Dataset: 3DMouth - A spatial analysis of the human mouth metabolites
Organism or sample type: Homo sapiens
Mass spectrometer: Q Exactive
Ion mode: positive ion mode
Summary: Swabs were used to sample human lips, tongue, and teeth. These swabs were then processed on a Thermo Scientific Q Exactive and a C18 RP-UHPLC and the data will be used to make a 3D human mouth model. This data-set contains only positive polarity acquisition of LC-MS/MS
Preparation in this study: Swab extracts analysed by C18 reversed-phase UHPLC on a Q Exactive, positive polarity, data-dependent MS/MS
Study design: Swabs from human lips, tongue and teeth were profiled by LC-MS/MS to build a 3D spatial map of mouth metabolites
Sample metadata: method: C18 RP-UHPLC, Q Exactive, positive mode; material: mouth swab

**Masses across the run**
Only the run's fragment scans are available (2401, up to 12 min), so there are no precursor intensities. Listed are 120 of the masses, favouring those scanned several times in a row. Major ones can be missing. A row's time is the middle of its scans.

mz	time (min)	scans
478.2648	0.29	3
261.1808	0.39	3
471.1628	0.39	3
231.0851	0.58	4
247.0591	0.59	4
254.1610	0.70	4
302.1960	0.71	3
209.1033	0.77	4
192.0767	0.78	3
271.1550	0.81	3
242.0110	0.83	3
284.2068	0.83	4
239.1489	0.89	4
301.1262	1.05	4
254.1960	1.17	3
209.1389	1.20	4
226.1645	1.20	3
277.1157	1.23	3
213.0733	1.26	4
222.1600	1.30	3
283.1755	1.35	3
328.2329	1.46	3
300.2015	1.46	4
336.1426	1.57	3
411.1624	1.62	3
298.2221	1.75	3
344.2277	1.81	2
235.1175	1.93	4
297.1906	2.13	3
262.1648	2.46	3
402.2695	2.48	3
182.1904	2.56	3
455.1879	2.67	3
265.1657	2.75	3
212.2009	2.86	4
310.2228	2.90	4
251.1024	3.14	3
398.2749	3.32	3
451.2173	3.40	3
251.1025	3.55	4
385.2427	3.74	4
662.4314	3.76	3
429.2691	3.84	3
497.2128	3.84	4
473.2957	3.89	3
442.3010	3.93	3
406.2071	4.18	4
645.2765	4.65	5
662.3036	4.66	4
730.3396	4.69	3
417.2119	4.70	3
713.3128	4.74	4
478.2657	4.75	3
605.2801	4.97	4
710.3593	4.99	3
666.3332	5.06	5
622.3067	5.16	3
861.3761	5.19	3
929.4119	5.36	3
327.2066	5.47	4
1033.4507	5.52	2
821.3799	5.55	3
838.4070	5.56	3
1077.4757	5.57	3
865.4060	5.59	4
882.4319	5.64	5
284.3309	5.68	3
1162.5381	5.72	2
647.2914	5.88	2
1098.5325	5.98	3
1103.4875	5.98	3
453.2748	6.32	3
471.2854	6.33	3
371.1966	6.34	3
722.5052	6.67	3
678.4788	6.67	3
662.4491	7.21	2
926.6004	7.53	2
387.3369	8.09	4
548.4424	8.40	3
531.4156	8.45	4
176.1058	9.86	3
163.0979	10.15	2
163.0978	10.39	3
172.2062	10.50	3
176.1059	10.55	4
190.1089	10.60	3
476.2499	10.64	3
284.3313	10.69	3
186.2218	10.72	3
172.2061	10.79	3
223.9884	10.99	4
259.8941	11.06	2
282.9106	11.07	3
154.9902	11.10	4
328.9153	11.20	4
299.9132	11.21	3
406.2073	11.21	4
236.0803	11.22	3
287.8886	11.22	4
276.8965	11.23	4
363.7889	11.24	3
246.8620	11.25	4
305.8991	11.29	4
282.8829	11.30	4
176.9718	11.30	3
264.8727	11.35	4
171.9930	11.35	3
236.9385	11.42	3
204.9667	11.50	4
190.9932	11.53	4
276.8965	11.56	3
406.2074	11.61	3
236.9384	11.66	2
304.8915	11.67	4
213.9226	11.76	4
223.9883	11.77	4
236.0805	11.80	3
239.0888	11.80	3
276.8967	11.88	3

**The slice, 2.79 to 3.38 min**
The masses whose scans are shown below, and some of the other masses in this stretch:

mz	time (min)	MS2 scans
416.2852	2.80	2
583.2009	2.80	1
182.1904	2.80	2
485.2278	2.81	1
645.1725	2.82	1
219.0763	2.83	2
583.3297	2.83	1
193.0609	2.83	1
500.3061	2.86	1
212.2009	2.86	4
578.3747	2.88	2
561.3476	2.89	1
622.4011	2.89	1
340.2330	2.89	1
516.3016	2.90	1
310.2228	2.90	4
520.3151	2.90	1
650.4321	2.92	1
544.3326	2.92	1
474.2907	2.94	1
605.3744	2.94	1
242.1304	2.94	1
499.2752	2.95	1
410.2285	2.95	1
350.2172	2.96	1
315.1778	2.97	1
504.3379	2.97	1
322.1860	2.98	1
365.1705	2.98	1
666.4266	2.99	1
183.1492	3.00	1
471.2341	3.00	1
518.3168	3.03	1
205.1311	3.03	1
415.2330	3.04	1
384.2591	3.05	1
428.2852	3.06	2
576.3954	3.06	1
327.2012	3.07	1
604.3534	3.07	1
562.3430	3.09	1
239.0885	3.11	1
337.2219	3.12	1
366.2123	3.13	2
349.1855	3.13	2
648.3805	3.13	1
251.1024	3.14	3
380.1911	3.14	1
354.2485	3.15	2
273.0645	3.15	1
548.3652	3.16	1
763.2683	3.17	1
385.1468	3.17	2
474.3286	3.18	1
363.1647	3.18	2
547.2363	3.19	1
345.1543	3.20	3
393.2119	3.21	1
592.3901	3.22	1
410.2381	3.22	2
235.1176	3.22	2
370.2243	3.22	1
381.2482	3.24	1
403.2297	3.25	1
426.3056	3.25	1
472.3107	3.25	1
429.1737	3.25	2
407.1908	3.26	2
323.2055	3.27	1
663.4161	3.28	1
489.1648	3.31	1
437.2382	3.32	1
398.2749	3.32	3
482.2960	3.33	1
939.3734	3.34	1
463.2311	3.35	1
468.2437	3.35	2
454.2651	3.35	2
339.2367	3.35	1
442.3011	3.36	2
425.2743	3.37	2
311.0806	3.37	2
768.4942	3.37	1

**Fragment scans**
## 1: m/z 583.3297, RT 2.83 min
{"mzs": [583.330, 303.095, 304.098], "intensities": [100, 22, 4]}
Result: [M+Na]+ of C25H52O13; best candidate, uncertain: COCCOCCOCCOCCOCCOCCOCCOCCOCCOCCOCCOCCO. Another ion of the same compound would help confirm this.
Assigned peaks:
303.095 = C9H19O11+
583.330 = C25H52NaO13+ (precursor)

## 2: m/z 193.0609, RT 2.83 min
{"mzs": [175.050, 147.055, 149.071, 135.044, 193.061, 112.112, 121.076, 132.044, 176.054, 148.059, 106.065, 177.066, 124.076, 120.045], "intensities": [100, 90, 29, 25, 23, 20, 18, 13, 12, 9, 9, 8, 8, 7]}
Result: C9H9N2O3+; most likely C9H8N2O3 as [M+H]+. No structure assigned.
Assigned peaks:
106.065 = C7H8N+ (C2HNO3 lost)
120.045 = C7H6NO+ (C2H3NO2 lost)
121.076 = C7H9N2+ (C2O3 lost)
132.044 = C8H6NO+ (CH3NO2 lost)
135.044 = C8H7O2+ (CH2N2O lost)
147.055 = C8H7N2O+ (CH2O2 lost)
149.071 = C8H9N2O+ (CO2 lost)
175.050 = C9H7N2O2+ (H2O lost)
193.061 = C9H9N2O3+ (precursor)

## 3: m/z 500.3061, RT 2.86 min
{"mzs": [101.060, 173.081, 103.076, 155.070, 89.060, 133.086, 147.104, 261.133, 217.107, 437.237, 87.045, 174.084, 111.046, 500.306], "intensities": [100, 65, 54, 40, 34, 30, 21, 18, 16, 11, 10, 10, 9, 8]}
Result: Composition C22H46NO11+; not identified further.
Assigned peaks:
87.045 = C4H7O2+
89.060 = C4H9O2+
101.060 = C5H9O2+
103.076 = C5H11O2+
217.107 = C10H17O5+
261.133 = C12H21O6+
437.237 = C20H37O10+
500.306 = C22H46NO11+ (precursor)

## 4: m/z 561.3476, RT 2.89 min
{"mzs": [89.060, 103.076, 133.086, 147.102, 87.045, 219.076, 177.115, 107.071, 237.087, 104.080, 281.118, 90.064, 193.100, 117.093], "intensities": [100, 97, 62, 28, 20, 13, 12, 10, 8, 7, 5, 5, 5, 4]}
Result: Elutes with scan 1, and together they fit one molecule, C25H52O13, as [M+Na]+ there and [M+H]+ here. The ion is then C25H53O13+.
Assigned peaks:
87.045 = C4H7O2+
89.060 = C4H9O2+
103.076 = C5H11O2+
147.102 = C7H15O3+

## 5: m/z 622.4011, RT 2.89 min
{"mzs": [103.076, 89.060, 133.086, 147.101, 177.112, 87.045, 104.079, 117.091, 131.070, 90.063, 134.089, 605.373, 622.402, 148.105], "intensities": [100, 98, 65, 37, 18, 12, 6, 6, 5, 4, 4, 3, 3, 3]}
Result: [M+NH4]+ of C27H56O14; best candidate, uncertain: COCCOCCOCCOCCOCCOCCOCCOCCOCCOCCOCCOCCOCCO. Likely class: Organooxygen compounds.
Assigned peaks:
87.045 = C4H7O2+
89.060 = C4H9O2+
103.076 = C5H11O2+
117.091 = C6H13O2+
131.070 = C6H11O3+
147.101 = C7H15O3+
177.112 = C8H17O4+
622.402 = C27H60NO14+ (precursor)
Chance of each structure for C27H56O14 [M+NH4]+:
COCCOCCOCCOCCOCCOCCOCCOCCOCCOCCOCCOCCOCCO 0.65
none of these 0.35

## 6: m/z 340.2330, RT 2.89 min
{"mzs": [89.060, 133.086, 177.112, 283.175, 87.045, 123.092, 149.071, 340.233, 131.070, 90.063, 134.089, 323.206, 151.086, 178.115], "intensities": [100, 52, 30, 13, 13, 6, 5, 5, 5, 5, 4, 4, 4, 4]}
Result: C15H34NO7+; most likely C15H30O7 as [M+NH4]+. No structure assigned. Likely class: Organooxygen compounds.
Assigned peaks:
87.045 = C4H7O2+
89.060 = C4H9O2+
131.070 = C6H11O3+
177.112 = C8H17O4+
283.175 = C12H27O7+ (C3H7N lost)
340.233 = C15H34NO7+ (precursor)
Chance of each structure for C15H30O7 [M+NH4]+:
C=C(C)OCCOCCOCCOCCOCCOCCO 0.17
CC=COCCOCCOCCOCCOCCOCCO 0.09
CC1(C)OCCOCCOCCOCCOCCOCCO1 (in silico) 0.05
none of these 0.69

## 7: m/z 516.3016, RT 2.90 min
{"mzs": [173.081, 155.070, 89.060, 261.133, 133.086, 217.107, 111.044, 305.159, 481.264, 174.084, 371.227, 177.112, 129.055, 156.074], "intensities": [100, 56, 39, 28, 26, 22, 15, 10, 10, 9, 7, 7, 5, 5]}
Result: C22H46NO12+; most likely C22H42O12 as [M+NH4]+. No structure assigned.
Assigned peaks:
89.060 = C4H9O2+
111.044 = C6H7O2+
129.055 = C6H9O3+
177.112 = C8H17O4+
217.107 = C10H17O5+
261.133 = C12H21O6+
371.227 = C16H35O9+
481.264 = C22H41O11+ (H2O + NH3 lost)

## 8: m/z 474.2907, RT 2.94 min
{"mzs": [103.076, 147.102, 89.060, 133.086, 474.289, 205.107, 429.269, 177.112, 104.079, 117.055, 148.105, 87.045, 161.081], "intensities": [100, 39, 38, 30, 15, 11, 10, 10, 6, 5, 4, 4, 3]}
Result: C20H44NO11+; most likely C20H40O11 as [M+NH4]+. No structure assigned. Likely class: Carboxylic acids and derivatives.
Assigned peaks:
89.060 = C4H9O2+
103.076 = C5H11O2+
117.055 = C5H9O3+
147.102 = C7H15O3+
177.112 = C8H17O4+
205.107 = C9H17O5+
429.269 = C19H41O10+ (CH3NO lost)
474.289 = C20H44NO11+ (precursor)
Chance of each structure for C20H40O11 [M+NH4]+:
COCCOCCOCCOCCOCCOCCOCCOCCOCCOC=O 0.38
COCCOCCOCCOCCOCCOCCOCCOCCOCCC(=O)O 0.30
none of these 0.32

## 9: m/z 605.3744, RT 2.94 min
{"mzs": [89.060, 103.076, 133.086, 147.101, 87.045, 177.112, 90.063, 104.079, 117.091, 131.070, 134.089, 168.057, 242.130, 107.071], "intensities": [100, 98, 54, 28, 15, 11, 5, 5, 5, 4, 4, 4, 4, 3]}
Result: Elutes with scan 5, and the two masses fit one molecule, C27H56O14, as [M+NH4]+ there and [M+H]+ here. That would make the ion C27H57O14+.
Assigned peaks:
87.045 = C4H7O2+
89.060 = C4H9O2+
103.076 = C5H11O2+
117.091 = C6H13O2+
131.070 = C6H11O3+
147.101 = C7H15O3+
177.112 = C8H17O4+

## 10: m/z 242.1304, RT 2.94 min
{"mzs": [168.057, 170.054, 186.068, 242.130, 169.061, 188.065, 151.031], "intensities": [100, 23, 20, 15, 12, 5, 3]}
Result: C13H20ClNO, seen as [M+H]+; assigned to threo-Dihydrobupropion, CC(NC(C)(C)C)C(O)c1cccc(Cl)c1. Likely class: Benzene and substituted derivatives.
Assigned peaks:
168.057 = C9H11ClN+ (C4H10O lost)
186.068 = C9H13ClNO+ (C4H8 lost)
242.130 = C13H21ClNO+ (precursor)
Chance of each structure for C13H20ClNO [M+H]+:
threo-Dihydrobupropion, CC(NC(C)(C)C)C(O)c1cccc(Cl)c1 0.96
none of these 0.04

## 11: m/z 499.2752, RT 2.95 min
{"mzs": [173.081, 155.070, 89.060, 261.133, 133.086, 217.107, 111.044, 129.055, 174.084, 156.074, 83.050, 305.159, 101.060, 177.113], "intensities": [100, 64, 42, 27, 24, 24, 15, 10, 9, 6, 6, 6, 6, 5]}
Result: Elutes with scan 7, and the two masses fit one molecule, C22H42O12, as [M+NH4]+ there and [M+H]+ here. Tentatively O=C(O)CCCCC(=O)OCCOCCOCCOCCOCCOCCOCCOCCO or a related isomer (C22H42O12, [M+H]+).
Assigned peaks:
83.050 = C5H7O+
89.060 = C4H9O2+
101.060 = C5H9O2+
111.044 = C6H7O2+
129.055 = C6H9O3+
177.113 = C8H17O4+
217.107 = C10H17O5+
261.133 = C12H21O6+
305.159 = C14H25O7+
Chance of each structure for C22H42O12 [M+H]+:
O=C(O)CCCCC(=O)OCCOCCOCCOCCOCCOCCOCCOCCO 0.40
O=C(CCCCC(=O)OCCOCCOCCOCCO)OCCOCCOCCOCCO 0.04
none of these 0.56

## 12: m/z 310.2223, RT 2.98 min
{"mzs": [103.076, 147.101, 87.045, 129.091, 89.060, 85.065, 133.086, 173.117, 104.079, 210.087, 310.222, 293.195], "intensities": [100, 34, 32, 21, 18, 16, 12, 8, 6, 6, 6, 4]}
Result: C14H32NO6+; most likely C14H28O6 as [M+NH4]+. No structure assigned.
Assigned peaks:
85.065 = C5H9O+
87.045 = C4H7O2+
89.060 = C4H9O2+
103.076 = C5H11O2+
129.091 = C7H13O2+
147.101 = C7H15O3+
310.222 = C14H32NO6+ (precursor)
Chance of each structure for C14H28O6 [M+NH4]+:
C=CCOCCOCCOCCOCCOCCOC 0.44
none of these 0.56

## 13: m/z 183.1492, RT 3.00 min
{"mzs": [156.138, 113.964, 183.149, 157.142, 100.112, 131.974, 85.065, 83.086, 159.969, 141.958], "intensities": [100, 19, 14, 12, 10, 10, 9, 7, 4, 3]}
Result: C10H19N2O+; most likely C10H18N2O as [M+H]+. No structure assigned.
Assigned peaks:
83.086 = C6H11+
85.065 = C5H9O+ (C5H10N2 lost)
100.112 = C6H14N+ (C4H5NO lost)
156.138 = C9H18NO+ (HCN lost)
183.149 = C10H19N2O+ (precursor)

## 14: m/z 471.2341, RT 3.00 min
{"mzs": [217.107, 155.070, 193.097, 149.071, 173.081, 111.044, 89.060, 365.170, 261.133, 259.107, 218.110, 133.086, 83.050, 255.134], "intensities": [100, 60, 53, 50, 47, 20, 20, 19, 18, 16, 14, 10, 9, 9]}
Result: C22H35N2O9+; most likely C22H34N2O9 as [M+H]+. No structure assigned.
Assigned peaks:
83.050 = C5H7O+
89.060 = C4H9O2+
111.044 = C6H7O2+
149.071 = C8H9N2O+
193.097 = C10H13N2O2+
217.107 = C10H17O5+
255.134 = C12H19N2O4+
259.107 = C14H15N2O3+
261.133 = C12H21O6+
365.170 = C18H25N2O6+

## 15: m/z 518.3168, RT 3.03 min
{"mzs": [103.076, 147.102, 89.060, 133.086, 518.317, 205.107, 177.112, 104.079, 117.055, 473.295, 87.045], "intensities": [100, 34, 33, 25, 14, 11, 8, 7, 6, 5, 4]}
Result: C22H48NO12+; most likely C22H44O12 as [M+NH4]+. No structure assigned.
Assigned peaks:
89.060 = C4H9O2+
103.076 = C5H11O2+
117.055 = C5H9O3+
147.102 = C7H15O3+
177.112 = C8H17O4+
205.107 = C9H17O5+
473.295 = C21H45O11+ (CH3NO lost)
518.317 = C22H48NO12+ (precursor)
Chance of each structure for C22H44O12 [M+NH4]+:
COCCOCCOCCOCCOCCOCCOCCOCCOCCOCCC(=O)O 0.22
COCCOCCOCCOCCOCCOCCOCCOCCOCCOCCOC=O (in silico) 0.12
COCCOCCOCCOCCOCCOCCOCCOCCOCCOCC(=O)OC 0.05
none of these 0.61

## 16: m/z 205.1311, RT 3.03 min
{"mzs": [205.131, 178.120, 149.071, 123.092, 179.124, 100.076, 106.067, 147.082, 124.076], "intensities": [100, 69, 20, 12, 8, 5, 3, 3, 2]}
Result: Appears at about the same time as scan 13, and the two masses fit one molecule, C10H18N2O, as [M+H]+ there and [M+Na]+ here. The ion is then C10H18N2NaO+.
Assigned peaks:
100.076 = C5H10NO+
123.092 = C7H11N2+ (C3H7NaO lost)
178.120 = C9H17NNaO+ (HCN lost)
205.131 = C10H18N2NaO+ (precursor)

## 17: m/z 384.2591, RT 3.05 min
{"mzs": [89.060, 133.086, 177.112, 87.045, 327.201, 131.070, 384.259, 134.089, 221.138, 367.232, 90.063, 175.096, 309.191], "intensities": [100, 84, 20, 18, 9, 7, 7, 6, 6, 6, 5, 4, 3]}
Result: C17H38NO8+; most likely C17H34O8 as [M+NH4]+. No structure assigned. Likely class: Organooxygen compounds.
Assigned peaks:
87.045 = C4H7O2+
89.060 = C4H9O2+
131.070 = C6H11O3+
175.096 = C8H15O4+
177.112 = C8H17O4+
221.138 = C10H21O5+
327.201 = C14H31O8+ (C3H7N lost)
367.232 = C17H35O8+ (NH3 lost)
384.259 = C17H38NO8+ (precursor)
Chance of each structure for C17H34O8 [M+NH4]+:
C=C(C)OCCOCCOCCOCCOCCOCCOCCO 0.20
CC1(C)OCCOCCOCCOCCOCCOCCOCCO1 (in silico) 0.15
none of these 0.65

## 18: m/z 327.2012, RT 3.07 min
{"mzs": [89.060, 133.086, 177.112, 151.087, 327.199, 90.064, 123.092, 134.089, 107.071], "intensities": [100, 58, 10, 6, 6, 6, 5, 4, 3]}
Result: Likely heptaethylene glycol, OCCOCCOCCOCCOCCOCCOCCO (C14H30O8, [M+H]+).
Assigned peaks:
89.060 = C4H9O2+
177.112 = C8H17O4+
327.199 = C14H31O8+ (precursor)
Chance of each structure for C14H30O8 [M+H]+:
heptaethylene glycol, OCCOCCOCCOCCOCCOCCOCCO 0.84
none of these 0.16

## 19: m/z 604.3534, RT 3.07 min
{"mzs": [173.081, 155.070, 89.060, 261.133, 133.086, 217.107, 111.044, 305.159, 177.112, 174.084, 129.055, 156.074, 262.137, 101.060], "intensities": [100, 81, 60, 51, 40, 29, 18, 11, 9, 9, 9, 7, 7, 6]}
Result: C26H54NO14+; most likely C26H50O14 as [M+NH4]+. No structure assigned.
Assigned peaks:
89.060 = C4H9O2+
101.060 = C5H9O2+
111.044 = C6H7O2+
129.055 = C6H9O3+
177.112 = C8H17O4+
217.107 = C10H17O5+
261.133 = C12H21O6+
305.159 = C14H25O7+
Chance of each structure for C26H50O14 [M+NH4]+:
O=C(O)CCCCC(=O)OCCOCCOCCOCCOCCOCCOCCOCCOCCOCCO 0.43
none of these 0.57

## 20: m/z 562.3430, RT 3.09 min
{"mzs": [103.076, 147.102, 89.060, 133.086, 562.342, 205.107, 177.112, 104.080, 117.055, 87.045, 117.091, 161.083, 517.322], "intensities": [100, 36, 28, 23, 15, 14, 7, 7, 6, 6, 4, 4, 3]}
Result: C24H52NO13+; most likely C24H48O13 as [M+NH4]+. No structure assigned.
Assigned peaks:
87.045 = C4H7O2+
89.060 = C4H9O2+
103.076 = C5H11O2+
117.055 = C5H9O3+
117.091 = C6H13O2+
147.102 = C7H15O3+
177.112 = C8H17O4+
205.107 = C9H17O5+
562.342 = C24H52NO13+ (precursor)
Chance of each structure for C24H48O13 [M+NH4]+:
COCCOCCOCCOCCOCCOCCOCCOCCOCCOCCOCCC(=O)O 0.16
COCCOCCOCCOCCOCCOCCOCCOCCOCCOCCOCC(=O)OC 0.15
COCCOCCOCCOCCOCCOCCOCCOCCOCCOCCOCCOC=O (in silico) 0.13
none of these 0.56

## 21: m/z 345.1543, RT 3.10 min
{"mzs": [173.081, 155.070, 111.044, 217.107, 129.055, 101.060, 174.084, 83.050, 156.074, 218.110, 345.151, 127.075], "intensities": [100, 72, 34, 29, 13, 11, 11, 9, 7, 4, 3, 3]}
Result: Composition C16H25O8+; not identified further.
Assigned peaks:
83.050 = C5H7O+
101.060 = C5H9O2+
111.044 = C6H7O2+
129.055 = C6H9O3+
217.107 = C10H17O5+
345.151 = C16H25O8+ (precursor)

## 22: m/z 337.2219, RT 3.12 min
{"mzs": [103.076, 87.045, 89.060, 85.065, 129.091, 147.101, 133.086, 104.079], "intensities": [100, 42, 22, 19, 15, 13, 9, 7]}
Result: C16H33O7+; most likely C16H32O7 as [M+H]+. No structure assigned.
Assigned peaks:
85.065 = C5H9O+
87.045 = C4H7O2+
89.060 = C4H9O2+
103.076 = C5H11O2+
129.091 = C7H13O2+
147.101 = C7H15O3+
Chance of each structure for C16H32O7 [M+H]+:
C=CCOCCOCCOCCOCCOCCOCCOC 0.45
none of these 0.55

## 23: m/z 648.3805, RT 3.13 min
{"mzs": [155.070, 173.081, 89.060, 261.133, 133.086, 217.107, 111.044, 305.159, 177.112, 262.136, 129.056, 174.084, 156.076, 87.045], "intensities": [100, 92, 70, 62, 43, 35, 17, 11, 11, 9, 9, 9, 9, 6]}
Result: C28H58NO15+; most likely C28H54O15 as [M+NH4]+. No structure assigned.
Assigned peaks:
87.045 = C4H7O2+
89.060 = C4H9O2+
111.044 = C6H7O2+
177.112 = C8H17O4+
217.107 = C10H17O5+
261.133 = C12H21O6+
305.159 = C14H25O7+
Chance of each structure for C28H54O15 [M+NH4]+:
O=C(O)CCCCC(=O)OCCOCCOCCOCCOCCOCCOCCOCCOCCOCCOCCO 0.43
none of these 0.57

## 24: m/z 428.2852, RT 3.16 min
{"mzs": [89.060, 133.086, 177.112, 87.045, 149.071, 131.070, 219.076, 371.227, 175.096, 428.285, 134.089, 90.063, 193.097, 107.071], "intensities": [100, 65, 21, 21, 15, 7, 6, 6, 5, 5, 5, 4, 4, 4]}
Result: C19H42NO9+; most likely C19H38O9 as [M+NH4]+. No structure assigned.
Assigned peaks:
87.045 = C4H7O2+
89.060 = C4H9O2+
107.071 = C4H11O3+
131.070 = C6H11O3+
175.096 = C8H15O4+
177.112 = C8H17O4+
371.227 = C16H35O9+ (C3H7N lost)
428.285 = C19H42NO9+ (precursor)

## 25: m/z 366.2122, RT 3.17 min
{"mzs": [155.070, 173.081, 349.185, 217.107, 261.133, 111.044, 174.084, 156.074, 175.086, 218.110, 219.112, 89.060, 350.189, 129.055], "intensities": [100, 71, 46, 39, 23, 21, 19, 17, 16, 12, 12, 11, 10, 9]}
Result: C16H32NO8+; most likely C16H28O8 as [M+NH4]+. No structure assigned.
Assigned peaks:
89.060 = C4H9O2+
111.044 = C6H7O2+
129.055 = C6H9O3+
217.107 = C10H17O5+
261.133 = C12H21O6+
349.185 = C16H29O8+ (NH3 lost)

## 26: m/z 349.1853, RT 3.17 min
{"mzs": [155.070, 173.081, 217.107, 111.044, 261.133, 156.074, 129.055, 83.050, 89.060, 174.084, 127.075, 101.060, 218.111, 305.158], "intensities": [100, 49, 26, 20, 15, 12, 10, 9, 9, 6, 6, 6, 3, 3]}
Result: Comes out with scan 18, and the two masses fit one molecule, C14H30O8, as [M+H]+ there and [M+Na]+ here. From this scan alone: C16H29O8+; most likely C16H28O8 as [M+H]+. No structure assigned.
Assigned peaks:
83.050 = C5H7O+
89.060 = C4H9O2+
101.060 = C5H9O2+
111.044 = C6H7O2+
127.075 = C7H11O2+
129.055 = C6H9O3+
217.107 = C10H17O5+
261.133 = C12H21O6+ (C4H8O2 lost)

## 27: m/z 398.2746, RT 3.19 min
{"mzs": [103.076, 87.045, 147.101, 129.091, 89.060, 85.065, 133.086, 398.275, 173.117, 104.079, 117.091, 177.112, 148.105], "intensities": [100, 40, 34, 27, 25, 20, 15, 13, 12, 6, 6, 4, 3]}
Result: [M+NH4]+ of C18H36O8; best candidate, uncertain: C=CCOCCOCCOCCOCCOCCOCCOCCOC.
Assigned peaks:
85.065 = C5H9O+
87.045 = C4H7O2+
89.060 = C4H9O2+
103.076 = C5H11O2+
117.091 = C6H13O2+
129.091 = C7H13O2+
147.101 = C7H15O3+
173.117 = C9H17O3+
398.275 = C18H40NO8+ (precursor)
Chance of each structure for C18H36O8 [M+NH4]+:
C=CCOCCOCCOCCOCCOCCOCCOCCOC 0.69
none of these 0.31

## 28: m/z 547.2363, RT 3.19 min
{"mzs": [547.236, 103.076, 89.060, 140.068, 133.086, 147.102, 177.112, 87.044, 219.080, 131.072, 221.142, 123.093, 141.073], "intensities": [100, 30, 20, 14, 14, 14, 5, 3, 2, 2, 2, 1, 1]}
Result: C23H40NaO13+; most likely C23H40O13 as [M+Na]+. No structure assigned. Likely class: Glycerolipids. Another ion of the same compound would help confirm this.
Assigned peaks:
87.044 = C4H7O2+
89.060 = C4H9O2+
103.076 = C5H11O2+
131.072 = C6H11O3+
147.102 = C7H15O3+
177.112 = C8H17O4+
547.236 = C23H40NaO13+ (precursor)

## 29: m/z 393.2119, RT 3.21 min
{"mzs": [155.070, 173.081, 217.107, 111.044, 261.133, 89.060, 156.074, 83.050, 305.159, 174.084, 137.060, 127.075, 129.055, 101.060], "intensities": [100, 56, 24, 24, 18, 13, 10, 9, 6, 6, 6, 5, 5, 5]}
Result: C18H33O9+; most likely C18H32O9 as [M+H]+. No structure assigned.
Assigned peaks:
83.050 = C5H7O+
89.060 = C4H9O2+
101.060 = C5H9O2+
111.044 = C6H7O2+
127.075 = C7H11O2+
129.055 = C6H9O3+
137.060 = C8H9O2+
217.107 = C10H17O5+
261.133 = C12H21O6+
305.159 = C14H25O7+ (C4H8O2 lost)

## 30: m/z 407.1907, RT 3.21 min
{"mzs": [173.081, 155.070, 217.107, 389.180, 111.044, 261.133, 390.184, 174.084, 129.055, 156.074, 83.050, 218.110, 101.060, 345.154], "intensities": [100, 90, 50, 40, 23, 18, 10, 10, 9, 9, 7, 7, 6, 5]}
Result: C18H31O10+; most likely C18H30O10 as [M+H]+. No structure assigned.
Assigned peaks:
83.050 = C5H7O+
101.060 = C5H9O2+
111.044 = C6H7O2+
129.055 = C6H9O3+
217.107 = C10H17O5+
261.133 = C12H21O6+
345.154 = C16H25O8+ (C2H6O2 lost)
389.180 = C18H29O9+ (H2O lost)

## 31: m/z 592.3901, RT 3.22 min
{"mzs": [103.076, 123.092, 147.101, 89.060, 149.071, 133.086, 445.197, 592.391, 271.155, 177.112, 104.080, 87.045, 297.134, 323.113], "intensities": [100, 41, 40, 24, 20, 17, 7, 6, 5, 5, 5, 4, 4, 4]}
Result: Composition C26H58NO13+; not identified further. Another ion of the same compound would help confirm this.
Assigned peaks:
87.045 = C4H7O2+
89.060 = C4H9O2+
103.076 = C5H11O2+
147.101 = C7H15O3+
177.112 = C8H17O4+
271.155 = C14H23O5+
297.134 = C15H21O6+
592.391 = C26H58NO13+ (precursor)

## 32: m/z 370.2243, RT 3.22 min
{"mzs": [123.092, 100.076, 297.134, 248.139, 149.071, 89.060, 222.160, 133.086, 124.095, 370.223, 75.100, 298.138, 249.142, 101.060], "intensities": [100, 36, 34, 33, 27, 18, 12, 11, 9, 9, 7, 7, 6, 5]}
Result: C20H28N5O2+; most likely C20H27N5O2 as [M+H]+. No structure assigned.
Assigned peaks:
100.076 = C5H10NO+
101.060 = C5H9O2+
123.092 = C7H11N2+
149.071 = C8H9N2O+
222.160 = C12H20N3O+
248.139 = C13H18N3O2+
297.134 = C16H17N4O2+ (C4H11N lost)
370.223 = C20H28N5O2+ (precursor)

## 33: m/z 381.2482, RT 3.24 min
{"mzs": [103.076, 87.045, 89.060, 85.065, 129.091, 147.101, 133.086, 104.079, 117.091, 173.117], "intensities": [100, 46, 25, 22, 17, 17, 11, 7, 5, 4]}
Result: Elutes with scan 27, and the two masses fit one molecule, C18H36O8, as [M+NH4]+ there and [M+H]+ here. That would make the ion C18H37O8+.
Assigned peaks:
85.065 = C5H9O+
87.045 = C4H7O2+
89.060 = C4H9O2+
103.076 = C5H11O2+
117.091 = C6H13O2+
129.091 = C7H13O2+
147.101 = C7H15O3+
Chance of each structure for C18H36O8 [M+H]+:
C=CCOCCOCCOCCOCCOCCOCCOCCOC 0.43
C=C(C)OCCOCCOCCOCCOCCOCCOCCOC (in silico) 0.03
none of these 0.54

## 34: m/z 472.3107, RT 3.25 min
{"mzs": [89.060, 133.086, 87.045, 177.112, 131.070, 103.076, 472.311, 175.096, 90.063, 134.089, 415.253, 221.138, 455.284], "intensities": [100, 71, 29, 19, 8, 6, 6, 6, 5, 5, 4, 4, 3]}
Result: C21H46NO10+; most likely C21H42O10 as [M+NH4]+. No structure assigned. Likely class: Organooxygen compounds.
Assigned peaks:
87.045 = C4H7O2+
89.060 = C4H9O2+
103.076 = C5H11O2+
131.070 = C6H11O3+
175.096 = C8H15O4+
177.112 = C8H17O4+
472.311 = C21H46NO10+ (precursor)
Chance of each structure for C21H42O10 [M+NH4]+:
C=C(C)OCCOCCOCCOCCOCCOCCOCCOCCOCCO (in silico) 0.08
CC1(C)OCCOCCOCCOCCOCCOCCOCCOCCOCCO1 (in silico) 0.04
none of these 0.88

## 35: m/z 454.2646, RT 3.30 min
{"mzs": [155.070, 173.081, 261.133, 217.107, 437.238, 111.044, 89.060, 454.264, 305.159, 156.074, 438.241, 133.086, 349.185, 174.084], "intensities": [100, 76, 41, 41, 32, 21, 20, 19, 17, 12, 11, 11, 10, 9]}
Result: C20H40NO10+; most likely C20H36O10 as [M+NH4]+. No structure assigned.
Assigned peaks:
89.060 = C4H9O2+
111.044 = C6H7O2+
217.107 = C10H17O5+
261.133 = C12H21O6+
305.159 = C14H25O7+
349.185 = C16H29O8+
437.238 = C20H37O10+ (NH3 lost)
454.264 = C20H40NO10+ (precursor)
Chance of each structure for C20H36O10 [M+NH4]+:
O=C1CCCCC(=O)OCCOCCOCCOCCOCCOCCOCCO1 (in silico) 0.15
none of these 0.85

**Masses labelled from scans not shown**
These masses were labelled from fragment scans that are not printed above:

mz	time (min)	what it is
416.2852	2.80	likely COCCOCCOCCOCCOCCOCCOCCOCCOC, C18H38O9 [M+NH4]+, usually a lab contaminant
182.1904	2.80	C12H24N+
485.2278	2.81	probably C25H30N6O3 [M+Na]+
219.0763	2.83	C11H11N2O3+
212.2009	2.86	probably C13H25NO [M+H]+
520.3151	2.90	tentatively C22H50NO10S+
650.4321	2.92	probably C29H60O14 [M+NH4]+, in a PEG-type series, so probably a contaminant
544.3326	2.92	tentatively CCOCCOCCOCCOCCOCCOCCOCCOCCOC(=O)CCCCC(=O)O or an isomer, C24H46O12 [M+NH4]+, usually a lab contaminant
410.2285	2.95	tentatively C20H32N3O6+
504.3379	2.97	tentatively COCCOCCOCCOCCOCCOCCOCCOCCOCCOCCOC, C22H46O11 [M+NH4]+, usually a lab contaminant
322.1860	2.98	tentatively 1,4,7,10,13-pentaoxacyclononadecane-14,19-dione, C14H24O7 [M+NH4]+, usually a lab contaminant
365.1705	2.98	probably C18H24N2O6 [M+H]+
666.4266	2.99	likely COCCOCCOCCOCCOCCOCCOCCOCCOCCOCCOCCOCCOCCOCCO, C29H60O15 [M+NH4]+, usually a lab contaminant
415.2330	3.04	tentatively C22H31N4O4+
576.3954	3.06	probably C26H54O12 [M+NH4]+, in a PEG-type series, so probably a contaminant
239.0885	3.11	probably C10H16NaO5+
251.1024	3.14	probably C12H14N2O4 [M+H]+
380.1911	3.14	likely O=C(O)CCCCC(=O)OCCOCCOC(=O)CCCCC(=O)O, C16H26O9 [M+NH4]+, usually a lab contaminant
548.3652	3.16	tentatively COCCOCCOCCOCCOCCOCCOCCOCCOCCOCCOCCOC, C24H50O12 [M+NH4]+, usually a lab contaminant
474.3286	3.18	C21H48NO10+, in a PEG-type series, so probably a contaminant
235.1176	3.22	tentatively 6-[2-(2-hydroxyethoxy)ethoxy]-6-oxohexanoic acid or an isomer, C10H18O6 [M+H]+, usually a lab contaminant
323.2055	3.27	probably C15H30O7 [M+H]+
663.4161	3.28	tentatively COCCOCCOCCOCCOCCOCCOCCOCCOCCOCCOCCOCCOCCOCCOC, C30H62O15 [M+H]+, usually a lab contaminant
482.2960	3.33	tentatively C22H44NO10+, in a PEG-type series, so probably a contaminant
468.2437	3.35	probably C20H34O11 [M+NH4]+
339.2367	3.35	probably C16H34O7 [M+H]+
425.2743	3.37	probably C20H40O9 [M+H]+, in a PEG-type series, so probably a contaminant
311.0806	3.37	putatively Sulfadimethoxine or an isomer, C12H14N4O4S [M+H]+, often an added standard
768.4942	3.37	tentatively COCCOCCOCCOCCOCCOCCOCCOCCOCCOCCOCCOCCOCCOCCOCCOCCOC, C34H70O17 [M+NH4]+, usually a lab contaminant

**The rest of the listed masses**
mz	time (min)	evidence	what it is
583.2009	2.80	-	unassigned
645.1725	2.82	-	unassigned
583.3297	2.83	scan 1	tentatively COCCOCCOCCOCCOCCOCCOCCOCCOCCOCCOCCOCCO, C25H52O13 [M+Na]+, usually a lab contaminant
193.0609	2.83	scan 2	probably C9H8N2O3 [M+H]+
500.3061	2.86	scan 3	C22H46NO11+
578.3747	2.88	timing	probably [M+NH4]+ of the molecule that gives 583.3297 (tentatively COCCOCCOCCOCCOCCOCCOCCOCCOCCOCCOCCOCCO), usually a lab contaminant
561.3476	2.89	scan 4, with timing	probably [M+H]+ of the molecule that gives 583.3297 (tentatively COCCOCCOCCOCCOCCOCCOCCOCCOCCOCCOCCOCCO), usually a lab contaminant
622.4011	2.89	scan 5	tentatively COCCOCCOCCOCCOCCOCCOCCOCCOCCOCCOCCOCCOCCO, C27H56O14 [M+NH4]+, usually a lab contaminant
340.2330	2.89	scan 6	probably C15H30O7 [M+NH4]+
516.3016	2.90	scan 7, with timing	probably [M+NH4]+ of the molecule that gives 499.2752 (tentatively O=C(O)CCCCC(=O)OCCOCCOCCOCCOCCOCCOCCOCCO or an isomer), usually a lab contaminant
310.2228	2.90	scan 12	probably C14H28O6 [M+NH4]+, in a PEG-type series, so probably a contaminant
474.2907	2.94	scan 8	probably C20H40O11 [M+NH4]+, in a PEG-type series, so probably a contaminant
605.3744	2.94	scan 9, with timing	probably [M+H]+ of the molecule that gives 622.4011 (tentatively COCCOCCOCCOCCOCCOCCOCCOCCOCCOCCOCCOCCOCCO), usually a lab contaminant
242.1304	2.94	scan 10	threo-Dihydrobupropion, C13H20ClNO [M+H]+
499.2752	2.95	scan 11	tentatively O=C(O)CCCCC(=O)OCCOCCOCCOCCOCCOCCOCCOCCO or an isomer, C22H42O12 [M+H]+, usually a lab contaminant
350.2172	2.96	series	probably a PEG-type polymer or detergent, one of a series 44.026 Da apart in neutral mass
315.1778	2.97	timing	probably [M+Na]+ of the molecule that gives 310.2228 (C14H28O6), in a PEG-type series, so probably a contaminant
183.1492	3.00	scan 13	probably C10H18N2O [M+H]+
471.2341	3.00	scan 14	probably C22H34N2O9 [M+H]+
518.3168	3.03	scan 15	probably C22H44O12 [M+NH4]+, in a PEG-type series, so probably a contaminant
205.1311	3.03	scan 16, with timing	probably [M+Na]+ of the molecule that gives 183.1492 (C10H18N2O)
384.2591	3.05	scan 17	probably C17H34O8 [M+NH4]+
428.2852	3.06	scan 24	probably C19H38O9 [M+NH4]+
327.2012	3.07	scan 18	likely heptaethylene glycol, C14H30O8 [M+H]+, usually a lab contaminant
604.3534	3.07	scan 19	probably C26H50O14 [M+NH4]+, in a PEG-type series, so probably a contaminant
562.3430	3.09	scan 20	probably C24H48O13 [M+NH4]+, in a PEG-type series, so probably a contaminant
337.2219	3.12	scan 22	probably C16H32O7 [M+H]+, in a PEG-type series, so probably a contaminant
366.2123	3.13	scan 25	probably C16H28O8 [M+NH4]+, in a PEG-type series, so probably a contaminant
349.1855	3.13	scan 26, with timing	probably C16H28O8 [M+H]+, though it may just be [M+Na]+ of the molecule that gives 327.2012 (likely heptaethylene glycol), usually a lab contaminant
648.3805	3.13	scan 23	probably C28H54O15 [M+NH4]+, in a PEG-type series, so probably a contaminant
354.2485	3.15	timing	probably [M+NH4]+ of the molecule that gives 337.2219 (C16H32O7), in a PEG-type series, so probably a contaminant
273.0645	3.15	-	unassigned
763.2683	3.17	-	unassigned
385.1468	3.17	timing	probably [M+Na]+ of the molecule that gives 380.1911 (likely O=C(O)CCCCC(=O)OCCOCCOC(=O)CCCCC(=O)O), usually a lab contaminant
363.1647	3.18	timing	probably [M+H]+ of the molecule that gives 380.1911 (likely O=C(O)CCCCC(=O)OCCOCCOC(=O)CCCCC(=O)O), usually a lab contaminant
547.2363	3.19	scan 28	probably C23H40O13 [M+Na]+
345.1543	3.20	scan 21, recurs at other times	C16H25O8+ (perhaps background, or a peak's tail)
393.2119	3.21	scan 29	probably C18H32O9 [M+H]+, in a PEG-type series, so probably a contaminant
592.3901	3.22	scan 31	probably C26H58NO13+, in a PEG-type series, so probably a contaminant
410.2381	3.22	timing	probably [M+NH4]+ of the molecule that gives 393.2119 (C18H32O9), in a PEG-type series, so probably a contaminant
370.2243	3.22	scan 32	probably C20H27N5O2 [M+H]+
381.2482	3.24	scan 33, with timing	probably [M+H]+ of the molecule that gives 398.2749 (tentatively C=CCOCCOCCOCCOCCOCCOCCOCCOC), usually a lab contaminant
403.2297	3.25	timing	probably [M+Na]+ of the molecule that gives 398.2749 (tentatively C=CCOCCOCCOCCOCCOCCOCCOCCOC), usually a lab contaminant
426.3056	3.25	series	probably a PEG-type polymer or detergent, one of a series 44.026 Da apart in neutral mass
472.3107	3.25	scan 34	probably C21H42O10 [M+NH4]+
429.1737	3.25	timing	probably [M+Na]+ of the molecule that gives 407.1908 (C18H30O10), in a PEG-type series, so probably a contaminant
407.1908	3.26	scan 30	probably C18H30O10 [M+H]+, in a PEG-type series, so probably a contaminant
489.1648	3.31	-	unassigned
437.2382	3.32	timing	probably [M+H]+ of the molecule that gives 454.2651 (C20H36O10), in a PEG-type series, so probably a contaminant
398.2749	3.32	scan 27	tentatively C=CCOCCOCCOCCOCCOCCOCCOCCOC, C18H36O8 [M+NH4]+, usually a lab contaminant
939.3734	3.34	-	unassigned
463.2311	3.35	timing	probably [M+K]+ of the molecule that gives 425.2743 (C20H40O9), in a PEG-type series, so probably a contaminant
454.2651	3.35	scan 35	probably C20H36O10 [M+NH4]+, in a PEG-type series, so probably a contaminant
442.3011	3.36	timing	probably [M+NH4]+ of the molecule that gives 425.2743 (C20H40O9), in a PEG-type series, so probably a contaminant

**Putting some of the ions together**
- At 2.83 min, 3 masses probably come from one molecule, tentatively COCCOCCOCCOCCOCCOCCOCCOCCOCCOCCOCCOCCO (C25H52O13), usually a lab contaminant: 583.3297 [M+Na]+, 561.3476 [M+H]+ and 578.3747 [M+NH4]+.
- At 2.89 min, 2 masses probably come from one molecule, tentatively COCCOCCOCCOCCOCCOCCOCCOCCOCCOCCOCCOCCOCCO (C27H56O14), usually a lab contaminant: 622.4011 [M+NH4]+ and 605.3744 [M+H]+.
- At 2.90 min, 2 masses probably come from one molecule, C14H28O6, in a PEG-type series, so probably a contaminant: 310.2228 [M+NH4]+ and 315.1778 [M+Na]+.
- At 2.95 min, 2 masses probably come from one molecule, tentatively O=C(O)CCCCC(=O)OCCOCCOCCOCCOCCOCCOCCOCCO or an isomer (C22H42O12), usually a lab contaminant: 499.2752 [M+H]+ and 516.3016 [M+NH4]+.
- At 3.00 min, 2 masses probably come from one molecule, C10H18N2O: 183.1492 [M+H]+ and 205.1311 [M+Na]+.
- At 3.12 min, 2 masses probably come from one molecule, C16H32O7, in a PEG-type series, so probably a contaminant: 337.2219 [M+H]+ and 354.2485 [M+NH4]+.
- At 3.14 min, 3 masses probably come from one molecule, likely O=C(O)CCCCC(=O)OCCOCCOC(=O)CCCCC(=O)O (C16H26O9), usually a lab contaminant: 380.1911 [M+NH4]+, 363.1647 [M+H]+ and 385.1468 [M+Na]+.
- At 3.21 min, 2 masses probably come from one molecule, C18H32O9, in a PEG-type series, so probably a contaminant: 393.2119 [M+H]+ and 410.2381 [M+NH4]+.
- At 3.26 min, 2 masses probably come from one molecule, C18H30O10, in a PEG-type series, so probably a contaminant: 407.1908 [M+H]+ and 429.1737 [M+Na]+.
- At 3.32 min, 3 masses probably come from one molecule, tentatively C=CCOCCOCCOCCOCCOCCOCCOCCOC (C18H36O8), usually a lab contaminant: 398.2749 [M+NH4]+, 381.2482 [M+H]+ and 403.2297 [M+Na]+.
- At 3.35 min, 2 masses probably come from one molecule, C20H36O10, in a PEG-type series, so probably a contaminant: 454.2651 [M+NH4]+ and 437.2382 [M+H]+.
- At 3.37 min, 3 masses probably come from one molecule, C20H40O9, in a PEG-type series, so probably a contaminant: 425.2743 [M+H]+, 442.3011 [M+NH4]+ and 463.2311 [M+K]+.